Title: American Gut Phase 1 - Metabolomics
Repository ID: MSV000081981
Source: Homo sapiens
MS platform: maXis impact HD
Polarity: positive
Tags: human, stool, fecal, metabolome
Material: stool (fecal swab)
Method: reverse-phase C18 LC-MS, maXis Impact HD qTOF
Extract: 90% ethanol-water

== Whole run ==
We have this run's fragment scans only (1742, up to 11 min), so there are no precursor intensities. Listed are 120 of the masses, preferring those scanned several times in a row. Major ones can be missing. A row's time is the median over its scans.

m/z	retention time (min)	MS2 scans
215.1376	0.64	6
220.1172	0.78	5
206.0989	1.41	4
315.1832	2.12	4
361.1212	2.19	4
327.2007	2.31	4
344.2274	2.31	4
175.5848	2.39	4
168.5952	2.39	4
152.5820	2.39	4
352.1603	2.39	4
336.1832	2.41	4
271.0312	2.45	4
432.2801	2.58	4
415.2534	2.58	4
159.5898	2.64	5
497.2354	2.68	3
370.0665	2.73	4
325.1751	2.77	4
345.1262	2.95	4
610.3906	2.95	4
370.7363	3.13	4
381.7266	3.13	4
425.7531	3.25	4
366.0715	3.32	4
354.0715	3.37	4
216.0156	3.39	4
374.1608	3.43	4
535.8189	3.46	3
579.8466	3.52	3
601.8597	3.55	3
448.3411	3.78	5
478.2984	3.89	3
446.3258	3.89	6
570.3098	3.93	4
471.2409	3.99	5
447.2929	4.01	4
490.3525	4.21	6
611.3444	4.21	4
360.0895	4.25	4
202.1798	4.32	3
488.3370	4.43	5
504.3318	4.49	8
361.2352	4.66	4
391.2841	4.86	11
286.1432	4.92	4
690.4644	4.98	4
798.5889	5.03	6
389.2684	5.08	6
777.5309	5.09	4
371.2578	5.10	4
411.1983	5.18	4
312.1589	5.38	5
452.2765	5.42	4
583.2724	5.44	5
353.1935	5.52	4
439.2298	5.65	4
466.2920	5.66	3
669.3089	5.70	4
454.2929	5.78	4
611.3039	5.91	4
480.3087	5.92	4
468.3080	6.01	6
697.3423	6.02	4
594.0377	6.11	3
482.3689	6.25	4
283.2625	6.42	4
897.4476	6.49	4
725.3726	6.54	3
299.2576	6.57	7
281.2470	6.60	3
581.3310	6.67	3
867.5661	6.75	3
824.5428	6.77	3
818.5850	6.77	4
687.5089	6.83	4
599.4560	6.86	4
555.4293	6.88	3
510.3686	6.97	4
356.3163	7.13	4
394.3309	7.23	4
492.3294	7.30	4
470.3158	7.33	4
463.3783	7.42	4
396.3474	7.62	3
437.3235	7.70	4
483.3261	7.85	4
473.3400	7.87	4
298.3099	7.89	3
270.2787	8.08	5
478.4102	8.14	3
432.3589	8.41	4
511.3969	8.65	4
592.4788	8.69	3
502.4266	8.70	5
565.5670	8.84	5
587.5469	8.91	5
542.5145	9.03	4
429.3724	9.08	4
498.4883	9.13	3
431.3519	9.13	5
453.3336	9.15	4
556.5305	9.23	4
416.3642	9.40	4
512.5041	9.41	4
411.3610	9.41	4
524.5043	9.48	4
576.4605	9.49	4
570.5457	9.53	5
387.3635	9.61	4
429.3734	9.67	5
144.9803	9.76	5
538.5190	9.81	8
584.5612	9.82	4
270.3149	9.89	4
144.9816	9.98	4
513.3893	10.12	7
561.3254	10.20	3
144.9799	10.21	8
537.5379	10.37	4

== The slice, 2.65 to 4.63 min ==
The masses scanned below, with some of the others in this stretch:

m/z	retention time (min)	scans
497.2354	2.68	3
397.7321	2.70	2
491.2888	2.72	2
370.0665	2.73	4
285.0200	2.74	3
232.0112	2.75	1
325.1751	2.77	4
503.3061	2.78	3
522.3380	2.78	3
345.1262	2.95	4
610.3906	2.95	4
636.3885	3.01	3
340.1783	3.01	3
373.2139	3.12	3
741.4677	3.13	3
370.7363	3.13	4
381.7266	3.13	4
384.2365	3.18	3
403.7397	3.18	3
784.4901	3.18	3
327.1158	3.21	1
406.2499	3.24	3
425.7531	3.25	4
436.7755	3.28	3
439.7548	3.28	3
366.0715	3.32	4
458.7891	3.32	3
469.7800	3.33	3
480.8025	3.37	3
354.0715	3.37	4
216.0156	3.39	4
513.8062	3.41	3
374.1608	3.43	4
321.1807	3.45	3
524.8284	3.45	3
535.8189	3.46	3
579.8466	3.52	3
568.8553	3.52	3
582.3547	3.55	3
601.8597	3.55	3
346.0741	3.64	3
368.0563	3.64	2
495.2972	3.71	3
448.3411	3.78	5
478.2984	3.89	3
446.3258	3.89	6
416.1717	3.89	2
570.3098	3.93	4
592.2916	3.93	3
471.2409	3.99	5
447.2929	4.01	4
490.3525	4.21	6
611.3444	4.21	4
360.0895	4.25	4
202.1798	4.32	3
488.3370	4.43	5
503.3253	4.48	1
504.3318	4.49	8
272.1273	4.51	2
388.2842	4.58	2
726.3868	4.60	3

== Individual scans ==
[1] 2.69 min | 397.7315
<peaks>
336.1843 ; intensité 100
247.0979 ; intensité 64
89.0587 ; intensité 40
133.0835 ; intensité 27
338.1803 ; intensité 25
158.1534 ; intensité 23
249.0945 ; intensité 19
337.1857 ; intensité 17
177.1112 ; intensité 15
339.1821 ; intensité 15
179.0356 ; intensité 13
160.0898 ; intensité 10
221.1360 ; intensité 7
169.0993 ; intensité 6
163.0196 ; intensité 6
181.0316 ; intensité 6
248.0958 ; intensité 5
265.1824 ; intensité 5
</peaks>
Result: Low-mass fragments fit 158.1534 C9H20NO+, 89.0587 C4H9O2+. Possible markers: 89.0587 (polyethylene glycol unit).

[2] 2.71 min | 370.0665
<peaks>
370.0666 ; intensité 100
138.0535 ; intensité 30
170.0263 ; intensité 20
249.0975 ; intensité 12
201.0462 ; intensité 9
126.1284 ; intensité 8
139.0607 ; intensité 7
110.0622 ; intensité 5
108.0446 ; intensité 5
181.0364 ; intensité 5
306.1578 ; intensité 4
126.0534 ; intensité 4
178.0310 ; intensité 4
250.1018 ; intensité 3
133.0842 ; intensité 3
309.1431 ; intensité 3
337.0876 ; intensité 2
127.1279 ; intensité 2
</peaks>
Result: Likely formula C15H13F2N3O4S ([M+H]+, ion C15H14F2N3O4S+). Estimated probability 0.91. Class: Benzimidazoles. A better scan would help confirm this.
Peaks: 126.0534 C6H8NO2+; 138.0535 C7H8NO2+; 178.0310 C9H8NOS+ (C6H6F2N2O3 lost); 370.0666 C15H14F2N3O4S+ precursor

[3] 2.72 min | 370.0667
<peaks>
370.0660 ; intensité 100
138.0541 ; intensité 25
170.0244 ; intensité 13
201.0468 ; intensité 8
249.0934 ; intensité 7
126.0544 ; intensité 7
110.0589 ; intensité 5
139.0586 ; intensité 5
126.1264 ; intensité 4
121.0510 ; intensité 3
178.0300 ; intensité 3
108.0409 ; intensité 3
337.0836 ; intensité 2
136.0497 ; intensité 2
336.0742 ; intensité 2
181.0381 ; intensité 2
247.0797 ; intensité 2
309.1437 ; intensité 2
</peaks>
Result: Likely formula C15H13F2N3O4S ([M+H]+, ion C15H14F2N3O4S+). Estimated probability 0.91. Class: Benzimidazoles. A better scan would help confirm this.
Peaks: 110.0589 C6H8NO+; 121.0510 C7H7NO+•; 136.0497 C6H6N3O+; 138.0541 C7H8NO2+; 178.0300 C6H6F2NO3+ (C9H8N2OS lost); 201.0468 C11H9N2S+ (C4H5F2NO4 lost); 370.0660 C15H14F2N3O4S+ precursor

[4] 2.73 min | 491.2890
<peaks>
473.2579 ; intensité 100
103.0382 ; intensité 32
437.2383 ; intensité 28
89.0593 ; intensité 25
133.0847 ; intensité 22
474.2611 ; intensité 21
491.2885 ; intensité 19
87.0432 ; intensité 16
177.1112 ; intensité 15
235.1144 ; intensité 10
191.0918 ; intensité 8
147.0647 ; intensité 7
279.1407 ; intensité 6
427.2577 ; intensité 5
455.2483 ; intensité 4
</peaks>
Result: Low-mass fragments fit 103.0382 C4H7O3+, 89.0593 C4H9O2+, 87.0432 C4H7O2+. Possible markers: 89.0593 (polyethylene glycol unit).

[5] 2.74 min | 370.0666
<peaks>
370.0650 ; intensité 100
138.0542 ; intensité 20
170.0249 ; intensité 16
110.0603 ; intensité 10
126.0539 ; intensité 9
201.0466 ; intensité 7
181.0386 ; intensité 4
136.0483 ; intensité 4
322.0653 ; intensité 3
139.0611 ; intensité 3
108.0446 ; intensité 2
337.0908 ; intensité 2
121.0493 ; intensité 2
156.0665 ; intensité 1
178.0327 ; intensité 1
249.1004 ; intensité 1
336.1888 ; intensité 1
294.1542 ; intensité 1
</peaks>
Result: Likely formula C15H13F2N3O4S ([M+H]+, ion C15H14F2N3O4S+). Estimated probability 0.95. Class: Benzimidazoles.
Peaks: 121.0493 C4H9O4+; 126.0539 C6H8NO2+; 138.0542 C7H8NO2+; 139.0611 C7H9NO2+•; 170.0249 C4H6F2NO4+; 178.0327 C6H9FNO2S+ (C9H5FN2O2 lost); 370.0650 C15H14F2N3O4S+ precursor

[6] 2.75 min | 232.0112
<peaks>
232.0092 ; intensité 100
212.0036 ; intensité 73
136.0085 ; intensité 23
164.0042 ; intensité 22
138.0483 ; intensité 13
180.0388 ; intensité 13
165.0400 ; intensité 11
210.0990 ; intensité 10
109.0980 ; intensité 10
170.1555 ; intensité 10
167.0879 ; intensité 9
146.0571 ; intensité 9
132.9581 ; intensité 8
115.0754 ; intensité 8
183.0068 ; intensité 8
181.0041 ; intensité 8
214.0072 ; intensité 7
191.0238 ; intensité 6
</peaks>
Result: Neutral losses: HF to 212.0036.

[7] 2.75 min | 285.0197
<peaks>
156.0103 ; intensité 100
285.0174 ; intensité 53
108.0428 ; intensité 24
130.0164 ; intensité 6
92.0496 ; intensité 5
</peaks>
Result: [M+H]+ of C10H9ClN4O2S. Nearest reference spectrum Sulfachloropyridazine, Nc1ccc(S(=O)(=O)Nc2ccc(Cl)nn2)cc1; the fit is partial, so an isomer is as likely. Belongs to Benzenoids / Benzene and substituted derivatives.
Peaks: 92.0496 C6H6N+ (C4H4ClN3O2S lost); 130.0164 C4H5ClN3+ (C6H5NO2S lost); 156.0103 C6H6NO2S+ (C4H4ClN3 lost); 285.0174 C10H10ClN4O2S+ precursor

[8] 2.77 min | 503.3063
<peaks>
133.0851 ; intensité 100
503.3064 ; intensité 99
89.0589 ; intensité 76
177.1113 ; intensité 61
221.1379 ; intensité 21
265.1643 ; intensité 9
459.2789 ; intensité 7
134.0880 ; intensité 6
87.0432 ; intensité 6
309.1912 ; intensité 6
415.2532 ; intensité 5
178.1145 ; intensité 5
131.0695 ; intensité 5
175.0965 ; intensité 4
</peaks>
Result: undecaethylene glycol, C22H46O12, [M+H]+, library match (level 2). SMILES O(CCOCCOCCO)CCOCCOCCOCCOCCOCCOCCOCCO A positional isomer or stereoisomer could give the same spectrum. Class: Organic oxygen compounds / Organooxygen compounds.
Peaks: 87.0432 C4H7O2+; 89.0589 C4H9O2+ (*CCOCCO); 131.0695 C6H11O3+; 133.0851 C6H13O3+ (*CCOCCOCCO); 177.1113 C8H17O4+ (*CCOCCOCCOCCO); 221.1379 C10H21O5+ (*CCOCCOCCOCCOCCO); 503.3064 C22H47O12+ precursor

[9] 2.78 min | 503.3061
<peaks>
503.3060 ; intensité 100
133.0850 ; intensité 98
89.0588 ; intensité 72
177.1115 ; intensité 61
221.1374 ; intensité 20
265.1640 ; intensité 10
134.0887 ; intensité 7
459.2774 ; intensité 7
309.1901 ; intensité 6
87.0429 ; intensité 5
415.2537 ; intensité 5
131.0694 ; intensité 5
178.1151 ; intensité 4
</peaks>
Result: undecaethylene glycol, C22H46O12, [M+H]+, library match (level 2). SMILES OCCOCCOCCOCCOCCOCCOCCOCCOCCOCCOCCO Isomers are not excluded. Belongs to Organooxygen compounds.
Peaks: 87.0429 C4H7O2+; 89.0588 C4H9O2+ (*CCOCCO); 131.0694 C6H11O3+; 133.0850 C6H13O3+ (*CCOCCOCCO); 177.1115 C8H17O4+ (*CCOCCOCCOCCO); 221.1374 C10H21O5+ (*CCOCCOCCOCCOCCO); 265.1640 C12H25O6+ (*CCOCCOCCOCCOCCOCCO); 503.3060 C22H47O12+ precursor

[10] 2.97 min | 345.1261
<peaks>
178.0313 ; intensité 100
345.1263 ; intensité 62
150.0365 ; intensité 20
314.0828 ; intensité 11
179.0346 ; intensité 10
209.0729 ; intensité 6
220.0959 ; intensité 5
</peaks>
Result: Likely CNCCN1C(=O)C(O)C(c2ccc(O)cc2)Sc2ccccc21 (C18H20N2O3S, [M+H]+). Estimated probability 0.78. Class: Benzothiazepines.
Peaks: 150.0365 C8H8NS+ (C10H13NO3 lost); 178.0313 C9H8NOS+ (C9H13NO2 lost); 209.0729 C10H13N2OS+ (C8H8O2 lost); 220.0959 C12H14NO3+ (C6H7NS lost); 314.0828 C17H16NO3S+ (CH5N lost); 345.1263 C18H21N2O3S+ precursor
Chance of each structure for C18H20N2O3S [M+H]+: CNCCN1C(=O)C(O)C(c2ccc(O)cc2)Sc2ccccc21, p=78%; not listed, p=22%

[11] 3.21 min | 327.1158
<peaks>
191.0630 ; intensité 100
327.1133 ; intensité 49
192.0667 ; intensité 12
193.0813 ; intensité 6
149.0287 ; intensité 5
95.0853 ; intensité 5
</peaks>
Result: Ion formula probably C18H19N2O2S+. Estimated probability 0.53.
Peaks: 95.0853 C7H11+; 191.0630 C10H11N2S+ (C8H8O2 lost); 327.1133 C18H19N2O2S+ precursor

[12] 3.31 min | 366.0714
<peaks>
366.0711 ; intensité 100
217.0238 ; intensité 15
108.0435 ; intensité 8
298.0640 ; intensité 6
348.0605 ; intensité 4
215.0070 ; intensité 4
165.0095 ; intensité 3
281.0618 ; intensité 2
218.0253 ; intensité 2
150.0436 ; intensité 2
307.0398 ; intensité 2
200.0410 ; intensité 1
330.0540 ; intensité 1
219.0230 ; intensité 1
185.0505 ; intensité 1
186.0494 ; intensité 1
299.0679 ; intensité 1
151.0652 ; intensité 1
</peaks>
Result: Ion formula probably C16H14F2N3O3S+. This ion alone may not settle the call. Estimated probability 0.69.
Peaks: 108.0435 C6H6NO+; 151.0652 C8H8FN2+; 165.0095 C4H3F2N2O3+; 217.0238 C8H7F2N2OS+ (C8H7NO2 lost); 281.0618 C14H14FO3S+ (C2FN3 lost); 298.0640 C12H13FN3O3S+ (C4HF lost); 307.0398 C13H10FN3O3S+•; 348.0605 C16H12F2N3O2S+ (H2O lost); 366.0711 C16H14F2N3O3S+ precursor

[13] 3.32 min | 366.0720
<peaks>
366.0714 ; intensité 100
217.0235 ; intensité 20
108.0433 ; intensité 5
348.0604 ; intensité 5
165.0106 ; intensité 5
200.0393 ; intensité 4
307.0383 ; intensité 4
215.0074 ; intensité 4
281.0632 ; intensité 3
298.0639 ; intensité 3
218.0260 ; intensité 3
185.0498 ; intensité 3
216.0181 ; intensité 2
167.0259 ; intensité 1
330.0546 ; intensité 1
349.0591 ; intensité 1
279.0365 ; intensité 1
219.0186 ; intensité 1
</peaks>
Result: The ion is best explained as C16H14F2N3O3S+.
Peaks: 108.0433 C6H6NO+; 185.0498 C11H6FN2+ (C5H8FNO3S lost); 215.0074 C8H5F2N2OS+ (C8H9NO2 lost); 217.0235 C8H7F2N2OS+ (C8H7NO2 lost); 279.0365 C16H8FN2S+; 281.0632 C14H14FO3S+ (C2FN3 lost); 348.0604 C16H12F2N3O2S+ (H2O lost); 366.0714 C16H14F2N3O3S+ precursor

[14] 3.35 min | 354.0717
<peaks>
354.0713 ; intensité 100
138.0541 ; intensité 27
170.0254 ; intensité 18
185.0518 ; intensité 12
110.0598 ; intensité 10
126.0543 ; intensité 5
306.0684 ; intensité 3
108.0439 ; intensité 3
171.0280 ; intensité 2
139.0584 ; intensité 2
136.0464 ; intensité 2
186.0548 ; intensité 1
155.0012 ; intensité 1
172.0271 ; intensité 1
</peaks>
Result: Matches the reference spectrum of 4'-O-Demethyl pantoprazole sulfide. Formula C15H13F2N3O3S, ion [M+H]+, structure c1cc2nc(SCc3[nH]ccc(=O)c3OC)[nH]c2cc1OC(F)F.
Peaks: 138.0541 C7H8NO2+ (*Cc1[nH]ccc(=O)c1OC); 170.0254 C7H8NO2S+ (*SCc1[nH]ccc(=O)c1OC); 185.0518 C8H7F2N2O+ (*c1nc2ccc(OC(F)F)cc2[nH]1); 306.0684 C14H13FN3O2S+ (CHFO lost); 354.0713 C15H14F2N3O3S+ precursor

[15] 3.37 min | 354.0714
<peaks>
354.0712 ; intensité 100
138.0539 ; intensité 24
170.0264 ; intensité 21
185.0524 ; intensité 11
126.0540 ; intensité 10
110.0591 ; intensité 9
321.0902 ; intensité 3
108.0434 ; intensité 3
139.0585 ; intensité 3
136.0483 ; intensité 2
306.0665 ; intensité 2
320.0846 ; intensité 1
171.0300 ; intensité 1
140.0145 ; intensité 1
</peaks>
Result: Neutral formula C15H13F2N3O3S ([M+H]+); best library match 4'-O-Demethyl pantoprazole sulfide, SMILES COc1c(CSc2nc3ccc(OC(F)F)cc3[nH]2)[nH]ccc1=O.
Peaks: 108.0434 C6H6NO+; 110.0591 C6H8NO+; 126.0540 C6H8NO2+ (*c1[nH]ccc(=O)c1OC); 138.0539 C7H8NO2+ (*Cc1[nH]ccc(=O)c1OC); 140.0145 C3H4F2NO3+; 185.0524 C8H10FN2S+ (C7H4FNO3 lost); 306.0665 C14H10F2N3O3+ (CH4S lost); 321.0902 C15H13F2N3O3+•; 354.0712 C15H14F2N3O3S+ precursor

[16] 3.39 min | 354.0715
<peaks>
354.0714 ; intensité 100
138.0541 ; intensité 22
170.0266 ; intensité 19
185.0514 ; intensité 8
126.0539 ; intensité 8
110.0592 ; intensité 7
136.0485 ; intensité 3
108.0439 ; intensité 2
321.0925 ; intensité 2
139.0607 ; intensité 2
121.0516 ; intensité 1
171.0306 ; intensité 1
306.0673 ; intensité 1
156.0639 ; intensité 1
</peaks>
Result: Level 2: 4'-O-Demethyl pantoprazole sulfide | C15H13F2N3O3S | [M+H]+ | COc1c(CSc2nc3ccc(OC(F)F)cc3[nH]2)[nH]ccc1=O Isomers are not excluded.
Peaks: 110.0592 C6H8NO+; 126.0539 C6H8NO2+ (*c1[nH]ccc(=O)c1OC); 138.0541 C7H8NO2+ (*Cc1[nH]ccc(=O)c1OC); 185.0514 C8H7F2N2O+ (*c1nc2ccc(OC(F)F)cc2[nH]1); 306.0673 C14H10F2N3O3+ (CH4S lost); 354.0714 C15H14F2N3O3S+ precursor

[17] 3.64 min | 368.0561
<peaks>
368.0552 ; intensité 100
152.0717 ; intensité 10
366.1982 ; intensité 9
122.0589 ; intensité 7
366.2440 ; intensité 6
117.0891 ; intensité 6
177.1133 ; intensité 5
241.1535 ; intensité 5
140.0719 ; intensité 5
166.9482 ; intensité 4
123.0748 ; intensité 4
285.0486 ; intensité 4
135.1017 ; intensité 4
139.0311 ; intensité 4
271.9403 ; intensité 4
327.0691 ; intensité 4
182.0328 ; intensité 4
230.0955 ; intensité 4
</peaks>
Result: Ion formula C17H15NNaO5S+; adduct and structure open. This ion alone may not settle the call.

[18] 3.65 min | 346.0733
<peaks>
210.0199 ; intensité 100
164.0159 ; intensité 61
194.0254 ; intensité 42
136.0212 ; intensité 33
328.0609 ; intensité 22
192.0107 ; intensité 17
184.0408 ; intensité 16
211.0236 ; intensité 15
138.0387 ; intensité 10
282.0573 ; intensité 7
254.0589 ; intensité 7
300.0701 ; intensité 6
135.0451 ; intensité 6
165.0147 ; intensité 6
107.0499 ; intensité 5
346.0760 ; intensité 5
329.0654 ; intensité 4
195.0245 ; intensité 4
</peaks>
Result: [M+H]+ of C17H15NO5S; best candidate, uncertain: O=C(O)CN1C(=O)C(O)C(c2ccc(O)cc2)Sc2ccccc21. Estimated probability 0.66. Class: Benzothiazepines.
Peaks: 136.0212 C7H6NS+; 138.0387 C3H8NO5+; 164.0159 C8H6NOS+ (C9H10O4 lost); 184.0408 C8H10NO2S+ (C9H6O3 lost); 192.0107 C9H6NO2S+ (C8H10O3 lost); 194.0254 C9H8NO2S+ (C8H8O3 lost); 195.0245 C13H7S+ (C4H9NO5 lost); 210.0199 C9H8NO3S+ (C8H8O2 lost); 282.0573 C16H12NO2S+ (CH2O2 + H2O lost); 328.0609 C17H14NO4S+ (H2O lost); 346.0760 C17H16NO5S+ precursor
Chance of each structure for C17H15NO5S [M+H]+: O=C(O)CN1C(=O)C(O)C(c2ccc(O)cc2)Sc2ccccc21, p=66%; not listed, p=34%

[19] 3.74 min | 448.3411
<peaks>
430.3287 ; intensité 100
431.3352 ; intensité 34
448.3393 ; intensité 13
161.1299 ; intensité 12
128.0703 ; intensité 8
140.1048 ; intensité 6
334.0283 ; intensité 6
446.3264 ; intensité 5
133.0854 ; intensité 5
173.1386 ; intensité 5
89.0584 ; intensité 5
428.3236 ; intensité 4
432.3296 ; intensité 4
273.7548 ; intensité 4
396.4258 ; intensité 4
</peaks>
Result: Ion formula C27H46NO4+; adduct and structure open. Estimated probability 0.95. Class: Steroids and steroid derivatives.
Peaks: 128.0703 C6H10NO2+; 430.3287 C27H44NO3+ (H2O lost); 431.3352 C27H45NO3+•; 448.3393 C27H46NO4+ precursor

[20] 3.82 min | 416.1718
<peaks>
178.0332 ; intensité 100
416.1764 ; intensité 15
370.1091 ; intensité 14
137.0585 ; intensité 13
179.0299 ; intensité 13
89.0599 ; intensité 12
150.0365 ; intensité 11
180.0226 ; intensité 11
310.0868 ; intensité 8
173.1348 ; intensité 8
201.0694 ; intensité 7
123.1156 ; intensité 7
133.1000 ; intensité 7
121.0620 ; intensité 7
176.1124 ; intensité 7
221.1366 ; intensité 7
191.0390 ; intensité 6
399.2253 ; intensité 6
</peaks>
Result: Low-mass fragments fit 133.1000 C10H13+, 123.1156 C9H15+.

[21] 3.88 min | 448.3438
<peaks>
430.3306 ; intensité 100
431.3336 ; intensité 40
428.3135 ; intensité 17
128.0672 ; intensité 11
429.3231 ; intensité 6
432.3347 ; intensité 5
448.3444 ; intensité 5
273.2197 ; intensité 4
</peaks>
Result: Ion formula C27H46NO4+; adduct and structure open. Estimated probability 1.00. Class: Steroids and steroid derivatives.
Peaks: 273.2197 C19H29O+ (C8H17NO3 lost); 430.3306 C27H44NO3+ (H2O lost); 448.3444 C27H46NO4+ precursor

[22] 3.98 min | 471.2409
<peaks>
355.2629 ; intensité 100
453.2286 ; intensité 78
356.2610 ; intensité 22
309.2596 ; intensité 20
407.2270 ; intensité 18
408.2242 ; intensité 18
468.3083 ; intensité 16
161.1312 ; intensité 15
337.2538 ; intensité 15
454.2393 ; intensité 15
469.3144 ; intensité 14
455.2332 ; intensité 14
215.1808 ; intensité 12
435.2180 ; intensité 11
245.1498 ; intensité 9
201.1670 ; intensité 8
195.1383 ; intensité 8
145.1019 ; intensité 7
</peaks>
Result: Ion formula C24H39O7S+; adduct and structure open. Estimated probability 0.97. Class: Steroids and steroid derivatives.
Peaks: 161.1312 C12H17+; 215.1808 C13H27S+; 309.2596 C20H37S+ (C4H2O7 lost); 337.2538 C21H37OS+ (C3H2O6 lost); 355.2629 C21H39O2S+ (C3O5 lost); 435.2180 C24H35O5S+ (2 H2O lost); 453.2286 C24H37O6S+ (H2O lost)

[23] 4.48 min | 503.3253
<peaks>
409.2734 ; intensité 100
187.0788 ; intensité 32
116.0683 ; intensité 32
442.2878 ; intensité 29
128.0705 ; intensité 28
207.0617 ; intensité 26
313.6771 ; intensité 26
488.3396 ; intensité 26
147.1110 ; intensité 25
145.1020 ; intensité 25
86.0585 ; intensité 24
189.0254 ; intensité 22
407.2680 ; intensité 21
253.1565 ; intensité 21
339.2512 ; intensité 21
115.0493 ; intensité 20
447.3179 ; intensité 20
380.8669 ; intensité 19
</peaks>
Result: Low-mass fragments fit 115.0493 C4H7N2O2+.

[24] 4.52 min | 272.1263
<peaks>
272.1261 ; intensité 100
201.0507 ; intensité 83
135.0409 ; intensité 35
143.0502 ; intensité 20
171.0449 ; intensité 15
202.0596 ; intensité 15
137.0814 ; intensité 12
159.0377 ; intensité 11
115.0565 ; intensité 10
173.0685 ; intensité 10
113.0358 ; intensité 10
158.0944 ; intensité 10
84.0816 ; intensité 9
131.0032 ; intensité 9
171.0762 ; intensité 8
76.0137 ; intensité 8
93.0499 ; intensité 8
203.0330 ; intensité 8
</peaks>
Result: Low-mass fragments fit 137.0814 C6H9N4+.

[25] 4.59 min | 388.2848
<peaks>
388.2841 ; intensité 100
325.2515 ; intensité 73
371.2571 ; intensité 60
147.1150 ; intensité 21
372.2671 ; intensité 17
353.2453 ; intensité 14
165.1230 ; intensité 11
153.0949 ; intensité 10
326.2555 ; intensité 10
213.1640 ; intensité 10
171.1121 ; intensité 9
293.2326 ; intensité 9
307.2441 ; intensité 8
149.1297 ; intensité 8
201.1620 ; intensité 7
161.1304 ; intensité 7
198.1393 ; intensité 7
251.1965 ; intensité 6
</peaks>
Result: Ion formula C24H38NO3+; adduct and structure open. Estimated probability 0.92.
Peaks: 147.1150 C11H15+; 201.1620 C15H21+ (C9H17NO3 lost); 293.2326 C18H31NO2+•; 325.2515 C23H33O+ (CH5NO2 lost); 353.2453 C24H33O2+ (H2O + NH3 lost); 371.2571 C24H35O3+ (NH3 lost); 388.2841 C24H38NO3+ precursor
Chance of each structure for C24H34O3 [M+NH4]+: 3-oxochola-4,6-dien-24-oate, CC(CCC(=O)O)C1CCC2C3C=CC4=CC(=O)CCC4(C)C3CCC12C, p=7%; 3-Oxo-5beta-chola-7,9(11)-dien-24-oic Acid, CC(CCC(=O)O)C1CCC2C3=CCC4CC(=O)CCC4(C)C3=CCC21C, p=4%; 3-Oxo-5beta-chola-7,11-dien-24-oic Acid, CC(CCC(=O)O)C1CCC2C3=CCC4CC(=O)CCC4(C)C3C=CC21C, p=3%; not listed, p=86%

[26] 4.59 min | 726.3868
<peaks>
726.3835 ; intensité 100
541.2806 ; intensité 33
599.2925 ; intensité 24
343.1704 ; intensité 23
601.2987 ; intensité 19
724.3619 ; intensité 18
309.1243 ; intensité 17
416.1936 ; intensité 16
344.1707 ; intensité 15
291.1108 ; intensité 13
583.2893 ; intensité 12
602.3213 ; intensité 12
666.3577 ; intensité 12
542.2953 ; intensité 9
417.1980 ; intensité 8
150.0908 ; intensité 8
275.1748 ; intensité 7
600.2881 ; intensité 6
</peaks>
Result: Formula C40H46F3N9O ([M+H]+), rings plus double bonds: 21. No structure assigned.
Peaks: 150.0908 C9H12NO+; 291.1108 C16H13N5O+•; 343.1704 C19H21F2N4+; 344.1707 C15H19FN9+; 416.1936 C23H25F3N3O+; 600.2881 C38H36F2N5+; 602.3213 C36H41F3N4O+•; 666.3577 C38H44F2N8O+•; 726.3835 C40H47F3N9O+ precursor

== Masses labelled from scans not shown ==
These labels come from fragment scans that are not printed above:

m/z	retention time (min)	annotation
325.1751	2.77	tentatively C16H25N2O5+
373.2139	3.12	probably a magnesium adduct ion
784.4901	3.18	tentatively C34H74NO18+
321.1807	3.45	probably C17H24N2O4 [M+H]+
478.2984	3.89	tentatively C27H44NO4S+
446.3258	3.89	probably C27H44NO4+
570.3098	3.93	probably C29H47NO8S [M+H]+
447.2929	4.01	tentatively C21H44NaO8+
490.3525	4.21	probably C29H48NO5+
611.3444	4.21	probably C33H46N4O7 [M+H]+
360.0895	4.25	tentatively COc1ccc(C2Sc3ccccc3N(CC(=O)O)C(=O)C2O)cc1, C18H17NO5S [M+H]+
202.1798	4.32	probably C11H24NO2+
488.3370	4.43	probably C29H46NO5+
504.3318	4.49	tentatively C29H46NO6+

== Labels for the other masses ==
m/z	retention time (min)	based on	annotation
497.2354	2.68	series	probably an ethoxylated polymer, in a series with steps of C2H4O
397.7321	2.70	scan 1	not assigned
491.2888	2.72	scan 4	not assigned
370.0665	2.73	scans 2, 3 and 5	probably C15H13F2N3O4S [M+H]+
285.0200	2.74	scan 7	tentatively Sulfachloropyridazine or an isomer, C10H9ClN4O2S [M+H]+, often an added standard
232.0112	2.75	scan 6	not assigned
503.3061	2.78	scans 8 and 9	putatively undecaethylene glycol, C22H46O12 [M+H]+, usually a lab contaminant
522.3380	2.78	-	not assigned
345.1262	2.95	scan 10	likely CNCCN1C(=O)C(O)C(c2ccc(O)cc2)Sc2ccccc21, C18H20N2O3S [M+H]+
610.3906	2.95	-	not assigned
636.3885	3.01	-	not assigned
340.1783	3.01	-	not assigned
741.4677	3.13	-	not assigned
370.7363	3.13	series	probably an ethoxylated polymer, in a series with steps of C2H4O
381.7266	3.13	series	probably an ethoxylated polymer, in a series with steps of C2H4O
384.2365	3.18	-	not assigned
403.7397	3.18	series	probably an ethoxylated polymer, in a series with steps of C2H4O
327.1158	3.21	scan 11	tentatively C18H19N2O2S+
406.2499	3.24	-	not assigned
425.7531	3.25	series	probably an ethoxylated polymer, in a series with steps of C2H4O
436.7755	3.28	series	probably an ethoxylated polymer, in a series with steps of C2H4O
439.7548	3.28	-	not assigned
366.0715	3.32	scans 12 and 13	tentatively C16H14F2N3O3S+
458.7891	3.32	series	probably an ethoxylated polymer, in a series with steps of C2H4O
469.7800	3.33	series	probably an ethoxylated polymer, in a series with steps of C2H4O
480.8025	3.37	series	probably an ethoxylated polymer, in a series with steps of C2H4O
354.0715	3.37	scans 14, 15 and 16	putatively 4'-O-Demethyl pantoprazole sulfide, C15H13F2N3O3S [M+H]+
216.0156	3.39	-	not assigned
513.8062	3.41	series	probably an ethoxylated polymer, in a series with steps of C2H4O
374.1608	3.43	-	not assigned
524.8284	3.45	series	probably an ethoxylated polymer, in a series with steps of C2H4O
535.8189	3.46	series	probably an ethoxylated polymer, in a series with steps of C2H4O
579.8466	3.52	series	probably an ethoxylated polymer, in a series with steps of C2H4O
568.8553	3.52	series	probably an ethoxylated polymer, in a series with steps of C2H4O
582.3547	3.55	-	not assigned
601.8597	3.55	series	probably an ethoxylated polymer, in a series with steps of C2H4O
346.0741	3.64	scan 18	tentatively O=C(O)CN1C(=O)C(O)C(c2ccc(O)cc2)Sc2ccccc21, C17H15NO5S [M+H]+
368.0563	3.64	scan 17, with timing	probably [M+Na]+ of the molecule that gives 346.0741 (tentatively O=C(O)CN1C(=O)C(O)C(c2ccc(O)cc2)Sc2ccccc21)
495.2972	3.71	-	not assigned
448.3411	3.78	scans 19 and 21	C27H46NO4+
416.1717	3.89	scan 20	not assigned
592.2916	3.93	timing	probably [M+Na]+ of the molecule that gives 570.3098 (C29H47NO8S)
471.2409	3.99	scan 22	C24H39O7S+
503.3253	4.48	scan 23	not assigned
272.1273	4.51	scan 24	not assigned
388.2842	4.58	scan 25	C24H38NO3+
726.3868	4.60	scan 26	probably C40H46F3N9O [M+H]+

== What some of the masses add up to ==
- At 3.64 min, 2 masses probably come from one molecule, tentatively O=C(O)CN1C(=O)C(O)C(c2ccc(O)cc2)Sc2ccccc21 (C17H15NO5S): 346.0741 [M+H]+ and 368.0563 [M+Na]+.
- At 3.93 min, 2 masses probably come from one molecule, C29H47NO8S: 570.3098 [M+H]+ and 592.2916 [M+Na]+.